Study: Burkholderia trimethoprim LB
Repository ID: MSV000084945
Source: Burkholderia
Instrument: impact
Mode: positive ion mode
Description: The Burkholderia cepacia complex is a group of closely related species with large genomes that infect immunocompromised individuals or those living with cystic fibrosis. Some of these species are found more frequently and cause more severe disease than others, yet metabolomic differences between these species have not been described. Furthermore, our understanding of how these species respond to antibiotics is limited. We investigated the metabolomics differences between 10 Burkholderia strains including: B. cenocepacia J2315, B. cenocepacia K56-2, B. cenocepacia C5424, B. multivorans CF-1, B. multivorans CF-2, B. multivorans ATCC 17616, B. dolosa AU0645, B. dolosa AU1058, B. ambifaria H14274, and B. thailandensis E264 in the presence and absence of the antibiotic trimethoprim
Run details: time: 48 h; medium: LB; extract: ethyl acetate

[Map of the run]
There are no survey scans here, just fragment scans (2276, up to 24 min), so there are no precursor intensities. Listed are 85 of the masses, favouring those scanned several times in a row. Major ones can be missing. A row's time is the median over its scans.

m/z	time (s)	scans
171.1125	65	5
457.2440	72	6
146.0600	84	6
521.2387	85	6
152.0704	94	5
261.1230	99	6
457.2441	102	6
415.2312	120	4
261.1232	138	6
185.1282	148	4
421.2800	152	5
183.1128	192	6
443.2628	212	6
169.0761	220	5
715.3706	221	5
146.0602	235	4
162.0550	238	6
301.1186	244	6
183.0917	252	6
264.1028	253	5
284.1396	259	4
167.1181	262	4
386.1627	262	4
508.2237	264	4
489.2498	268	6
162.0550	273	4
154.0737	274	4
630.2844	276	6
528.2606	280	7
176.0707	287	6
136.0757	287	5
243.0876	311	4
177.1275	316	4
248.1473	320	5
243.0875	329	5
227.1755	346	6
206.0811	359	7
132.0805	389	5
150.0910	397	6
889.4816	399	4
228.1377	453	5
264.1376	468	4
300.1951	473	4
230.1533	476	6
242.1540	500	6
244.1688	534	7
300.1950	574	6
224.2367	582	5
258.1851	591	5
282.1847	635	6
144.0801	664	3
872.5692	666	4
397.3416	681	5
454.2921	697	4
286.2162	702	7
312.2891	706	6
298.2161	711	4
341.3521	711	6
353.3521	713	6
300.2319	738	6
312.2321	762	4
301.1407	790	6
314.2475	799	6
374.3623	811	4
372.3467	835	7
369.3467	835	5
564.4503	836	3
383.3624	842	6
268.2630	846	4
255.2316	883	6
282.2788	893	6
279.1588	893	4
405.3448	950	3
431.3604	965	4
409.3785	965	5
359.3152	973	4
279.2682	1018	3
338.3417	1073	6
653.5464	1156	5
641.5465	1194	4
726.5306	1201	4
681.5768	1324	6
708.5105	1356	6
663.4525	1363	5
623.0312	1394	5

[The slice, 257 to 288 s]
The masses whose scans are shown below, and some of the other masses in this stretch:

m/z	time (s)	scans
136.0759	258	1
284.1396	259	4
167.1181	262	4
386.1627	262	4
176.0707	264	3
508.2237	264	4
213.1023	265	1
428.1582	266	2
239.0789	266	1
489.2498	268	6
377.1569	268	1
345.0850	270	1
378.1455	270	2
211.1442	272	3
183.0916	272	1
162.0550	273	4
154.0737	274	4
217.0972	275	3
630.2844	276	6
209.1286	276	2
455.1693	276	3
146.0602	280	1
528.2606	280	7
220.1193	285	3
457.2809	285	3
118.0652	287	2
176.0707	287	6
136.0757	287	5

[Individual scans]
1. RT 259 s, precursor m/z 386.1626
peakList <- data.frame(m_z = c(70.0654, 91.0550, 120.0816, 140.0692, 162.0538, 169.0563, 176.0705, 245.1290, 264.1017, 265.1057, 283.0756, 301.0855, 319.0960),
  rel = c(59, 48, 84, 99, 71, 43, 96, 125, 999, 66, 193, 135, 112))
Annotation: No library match. No formula scored well. Small ions: 120.0816 C8H10N+, 70.0654 C4H8N+.

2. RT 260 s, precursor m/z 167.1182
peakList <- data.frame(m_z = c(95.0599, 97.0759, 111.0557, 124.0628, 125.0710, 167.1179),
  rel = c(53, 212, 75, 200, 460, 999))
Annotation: Fragment formulas: 125.0710 C6H9N2O+, 97.0759 C5H9N2+. [M+H]+ of C9H14N2O; a weak lead is 3-Isobutyl-2-methoxypyrazine, COc1nccnc1CC(C)C or something close to it. (p = 0.50). Likely class: Diazines.
Ranked candidates for C9H14N2O [M+H]+:
3-Isobutyl-2-methoxypyrazine, COc1nccnc1CC(C)C, p=42%
5-methyl-3-(2-methylpropyl)-1H-pyrazin-2-one, Cc1c[nH]c(=O)c(CC(C)C)n1, p=8%
1-methyl-3-(2-methylpropyl)pyrazin-2-one, CC(C)Cc1nccn(C)c1=O, p=5%
Cc1cnc(CC(C)C)c(=O)[nH]1 (in silico), p=3%
Cc1ncc(CC(C)C)nc1O (in silico), p=3%
something else, p=39%

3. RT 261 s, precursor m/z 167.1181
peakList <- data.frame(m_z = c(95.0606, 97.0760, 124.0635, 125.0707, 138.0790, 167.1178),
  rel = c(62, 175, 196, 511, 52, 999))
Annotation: Assigned product ions: 125.0707 C6H9N2O+, 97.0760 C5H9N2+, 95.0606 C5H7N2+. [M+H]+ of C9H14N2O; a weak lead is 3-Isobutyl-2-methoxypyrazine, COc1nccnc1CC(C)C or something close to it. (p = 0.50). Likely class: Diazines.
Ranked candidates for C9H14N2O [M+H]+:
3-Isobutyl-2-methoxypyrazine, COc1nccnc1CC(C)C, p=42%
5-methyl-3-(2-methylpropyl)-1H-pyrazin-2-one, Cc1c[nH]c(=O)c(CC(C)C)n1, p=8%
1-methyl-3-(2-methylpropyl)pyrazin-2-one, CC(C)Cc1nccn(C)c1=O, p=5%
Cc1cnc(CC(C)C)c(=O)[nH]1 (in silico), p=3%
Cc1ncc(CC(C)C)nc1O (in silico), p=3%
something else, p=39%

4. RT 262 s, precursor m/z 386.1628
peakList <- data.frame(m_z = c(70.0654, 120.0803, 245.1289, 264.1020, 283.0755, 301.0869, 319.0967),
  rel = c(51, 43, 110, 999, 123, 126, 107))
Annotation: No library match. Tentative formulas, best first: C21H25ClN3O2+, score 0.64. The first would be C21H24ClN3O2 as [M+H]+. Under C21H25ClN3O2+: assigned ions: 264.1020 C17H14NO2+, 120.0803 C8H10N+, 70.0654 C4H8N+.

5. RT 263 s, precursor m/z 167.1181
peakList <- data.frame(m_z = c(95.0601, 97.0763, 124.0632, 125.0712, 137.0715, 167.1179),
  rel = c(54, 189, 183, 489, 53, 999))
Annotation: Assigned ions: 137.0715 C7H9N2O+, 125.0712 C6H9N2O+, 97.0763 C5H9N2+, 95.0601 C5H7N2+. [M+H]+ of C9H14N2O; a weak lead is 3-Isobutyl-2-methoxypyrazine, COc1nccnc1CC(C)C or something close to it. (p = 0.50). Likely class: Diazines.
Ranked candidates for C9H14N2O [M+H]+:
3-Isobutyl-2-methoxypyrazine, COc1nccnc1CC(C)C, p=42%
5-methyl-3-(2-methylpropyl)-1H-pyrazin-2-one, Cc1c[nH]c(=O)c(CC(C)C)n1, p=8%
1-methyl-3-(2-methylpropyl)pyrazin-2-one, CC(C)Cc1nccn(C)c1=O, p=5%
Cc1cnc(CC(C)C)c(=O)[nH]1 (in silico), p=3%
Cc1ncc(CC(C)C)nc1O (in silico), p=3%
something else, p=39%

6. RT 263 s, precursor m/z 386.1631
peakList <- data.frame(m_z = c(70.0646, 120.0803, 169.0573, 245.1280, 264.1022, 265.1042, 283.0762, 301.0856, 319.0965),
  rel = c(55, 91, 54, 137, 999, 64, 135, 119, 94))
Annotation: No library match. No formula scored well. Small ions: 120.0803 C8H10N+, 70.0646 C4H8N+.

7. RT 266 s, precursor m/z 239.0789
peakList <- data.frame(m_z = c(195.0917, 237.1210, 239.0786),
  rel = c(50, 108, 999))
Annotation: Best ion formula, uncertain: C12H12N2NaO2+. This ion alone may not settle the call.

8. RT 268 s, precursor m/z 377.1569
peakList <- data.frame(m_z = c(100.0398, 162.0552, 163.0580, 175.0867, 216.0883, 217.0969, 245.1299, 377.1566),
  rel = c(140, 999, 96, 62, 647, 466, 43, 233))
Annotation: Tentatively COC(=O)NC(CCc1c(C)nc2n(C)c3nc[nH]c3c(=O)n12)C(=O)OC (C16H20N6O5, [M+H]+). This scan alone may not settle the call. (p = 0.55).
Ranked candidates for C16H20N6O5 [M+H]+:
COC(=O)NC(CCc1c(C)nc2n(C)c3nc[nH]c3c(=O)n12)C(=O)OC, p=55%
something else, p=45%

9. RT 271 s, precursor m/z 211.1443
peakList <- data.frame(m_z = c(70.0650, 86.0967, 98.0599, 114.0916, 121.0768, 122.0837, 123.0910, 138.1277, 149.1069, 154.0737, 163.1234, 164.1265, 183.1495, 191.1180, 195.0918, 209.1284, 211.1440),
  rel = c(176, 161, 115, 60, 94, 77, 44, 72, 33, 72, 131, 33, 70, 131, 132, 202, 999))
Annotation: Fragments: 163.1234 C10H15N2+, 138.1277 C9H16N+, 121.0768 C7H9N2+, 98.0599 C5H8NO+, 86.0967 C5H12N+, 70.0650 C4H8N+. The ion is C11H19N2O2+. (p = 0.96)

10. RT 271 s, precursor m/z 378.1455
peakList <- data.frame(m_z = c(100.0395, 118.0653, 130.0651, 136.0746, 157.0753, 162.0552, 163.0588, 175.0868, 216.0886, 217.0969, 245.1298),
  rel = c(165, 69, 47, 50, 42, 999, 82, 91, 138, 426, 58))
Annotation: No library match. Tentative formulas, best first: C21H20N3O4+, score 0.08. Small ions: 118.0653 C8H8N+, 100.0395 C4H6NO2+.

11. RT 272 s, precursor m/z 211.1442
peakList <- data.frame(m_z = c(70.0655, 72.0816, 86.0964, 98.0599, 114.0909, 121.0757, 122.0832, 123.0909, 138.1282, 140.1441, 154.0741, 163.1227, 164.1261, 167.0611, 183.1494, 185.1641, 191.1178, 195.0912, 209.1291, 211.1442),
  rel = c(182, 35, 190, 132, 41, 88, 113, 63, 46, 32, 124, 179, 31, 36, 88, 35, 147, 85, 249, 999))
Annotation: Assigned ions: 183.1494 C10H19N2O+, 163.1227 C10H15N2+, 121.0757 C7H9N2+, 98.0599 C5H8NO+, 86.0964 C5H12N+, 70.0655 C4H8N+. The ion is C11H19N2O2+. (p = 1.00) Likely class: Carboxylic acids and derivatives.

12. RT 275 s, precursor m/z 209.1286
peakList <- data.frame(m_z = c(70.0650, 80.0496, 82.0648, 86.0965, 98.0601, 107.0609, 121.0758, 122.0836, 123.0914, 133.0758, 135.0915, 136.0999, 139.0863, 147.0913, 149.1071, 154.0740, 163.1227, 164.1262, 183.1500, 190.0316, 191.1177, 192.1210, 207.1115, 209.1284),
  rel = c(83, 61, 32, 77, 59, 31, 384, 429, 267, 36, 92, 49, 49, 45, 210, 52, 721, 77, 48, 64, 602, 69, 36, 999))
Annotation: Best ion formula, uncertain: C11H17N2O2+. This scan alone may not settle the call. (p = 0.85)

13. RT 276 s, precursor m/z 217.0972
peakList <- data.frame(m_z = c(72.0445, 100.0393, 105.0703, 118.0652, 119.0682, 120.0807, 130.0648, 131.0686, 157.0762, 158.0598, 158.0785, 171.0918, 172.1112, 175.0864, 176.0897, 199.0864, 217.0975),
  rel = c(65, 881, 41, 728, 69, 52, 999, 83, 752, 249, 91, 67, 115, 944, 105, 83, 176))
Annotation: Fragments: 175.0864 C10H11N2O+, 130.0648 C9H8N+. Likely N-Acetyl-beta-oxotryptamine, CC(=O)NCC(=O)c1c[nH]c2ccccc12 (C12H12N2O2, [M+H]+). (p = 0.71). Likely class: Indoles and derivatives.
Ranked candidates for C12H12N2O2 [M+H]+:
N-Acetyl-beta-oxotryptamine, CC(=O)NCC(=O)c1c[nH]c2ccccc12, p=71%
N-[(1S)-1-(1H-indol-3-yl)-2-oxoethyl]acetamide, CC(=O)NC(C=O)c1c[nH]c2ccccc12, p=4%
something else, p=25%

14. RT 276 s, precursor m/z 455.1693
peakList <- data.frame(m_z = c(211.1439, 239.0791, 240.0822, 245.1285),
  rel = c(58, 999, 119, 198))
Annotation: Appears at about the same time as scan 13, and the two masses fit one molecule, C12H12N2O2, as [M+H]+ there and [2M+Na]+ here. So this ion is probably C24H24N4NaO4+.

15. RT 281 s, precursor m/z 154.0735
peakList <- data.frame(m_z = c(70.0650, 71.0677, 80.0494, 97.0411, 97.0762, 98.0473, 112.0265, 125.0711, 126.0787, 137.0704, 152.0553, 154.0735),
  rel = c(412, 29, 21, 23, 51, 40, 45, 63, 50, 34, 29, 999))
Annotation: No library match. No formula scored well. Mass differences fit CO to 126.0787, C3H6 to 112.0265. Small ions: 125.0711 C6H9N2O+, 97.0762 C5H9N2+, 80.0494 C5H6N+.

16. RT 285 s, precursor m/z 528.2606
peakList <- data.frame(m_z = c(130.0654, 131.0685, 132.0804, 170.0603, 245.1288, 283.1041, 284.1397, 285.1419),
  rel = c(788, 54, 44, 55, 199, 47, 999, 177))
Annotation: The ion is C30H34N5O4+. (p = 0.96) Likely class: Carboxylic acids and derivatives.

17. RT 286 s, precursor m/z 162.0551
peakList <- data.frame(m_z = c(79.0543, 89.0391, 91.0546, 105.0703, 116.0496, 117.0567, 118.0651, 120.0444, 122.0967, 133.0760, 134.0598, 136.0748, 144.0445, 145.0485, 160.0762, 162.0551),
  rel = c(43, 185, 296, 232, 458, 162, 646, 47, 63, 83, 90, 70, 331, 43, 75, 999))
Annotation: Neutral losses: H2O (water) to 144.0445, CO2 (carbon dioxide) to 118.0651, CH2O2 (formic acid (or H2O + CO)) to 116.0496. [M+H]+ of C9H7NO2. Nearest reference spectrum Indole-3-carboxylic acid, O=C(O)c1c[nH]c2ccccc12; the fit is partial, so an isomer is as likely.

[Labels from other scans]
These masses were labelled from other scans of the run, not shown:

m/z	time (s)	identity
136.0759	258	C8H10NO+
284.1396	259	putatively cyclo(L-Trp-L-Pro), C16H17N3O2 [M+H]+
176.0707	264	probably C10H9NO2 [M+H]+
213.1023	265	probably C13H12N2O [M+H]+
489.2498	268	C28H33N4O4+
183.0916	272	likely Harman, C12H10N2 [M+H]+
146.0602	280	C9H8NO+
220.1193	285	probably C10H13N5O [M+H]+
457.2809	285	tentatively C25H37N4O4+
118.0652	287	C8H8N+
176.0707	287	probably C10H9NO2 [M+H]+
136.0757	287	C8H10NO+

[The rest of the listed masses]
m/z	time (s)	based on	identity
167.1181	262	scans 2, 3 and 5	tentatively 3-Isobutyl-2-methoxypyrazine or an isomer, C9H14N2O [M+H]+
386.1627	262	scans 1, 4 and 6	unassigned
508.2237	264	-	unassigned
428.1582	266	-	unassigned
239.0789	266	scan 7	tentatively C12H12N2NaO2+
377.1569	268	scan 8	tentatively COC(=O)NC(CCc1c(C)nc2n(C)c3nc[nH]c3c(=O)n12)C(=O)OC, C16H20N6O5 [M+H]+
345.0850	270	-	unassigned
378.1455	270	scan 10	unassigned
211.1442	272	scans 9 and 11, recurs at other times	C11H19N2O2+ (perhaps background, or a peak's tail)
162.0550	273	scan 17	tentatively Indole-3-carboxylic acid or an isomer, C9H7NO2 [M+H]+
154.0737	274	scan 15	unassigned
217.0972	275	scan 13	likely N-Acetyl-beta-oxotryptamine, C12H12N2O2 [M+H]+
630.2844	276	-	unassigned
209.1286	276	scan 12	tentatively C11H17N2O2+
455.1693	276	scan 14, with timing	probably [2M+Na]+ of the molecule that gives 217.0972 (likely N-Acetyl-beta-oxotryptamine)
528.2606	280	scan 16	C30H34N5O4+

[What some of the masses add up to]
- At 275 s, 2 masses probably come from one molecule, likely N-Acetyl-beta-oxotryptamine (C12H12N2O2): 217.0972 [M+H]+ and 455.1693 [2M+Na]+.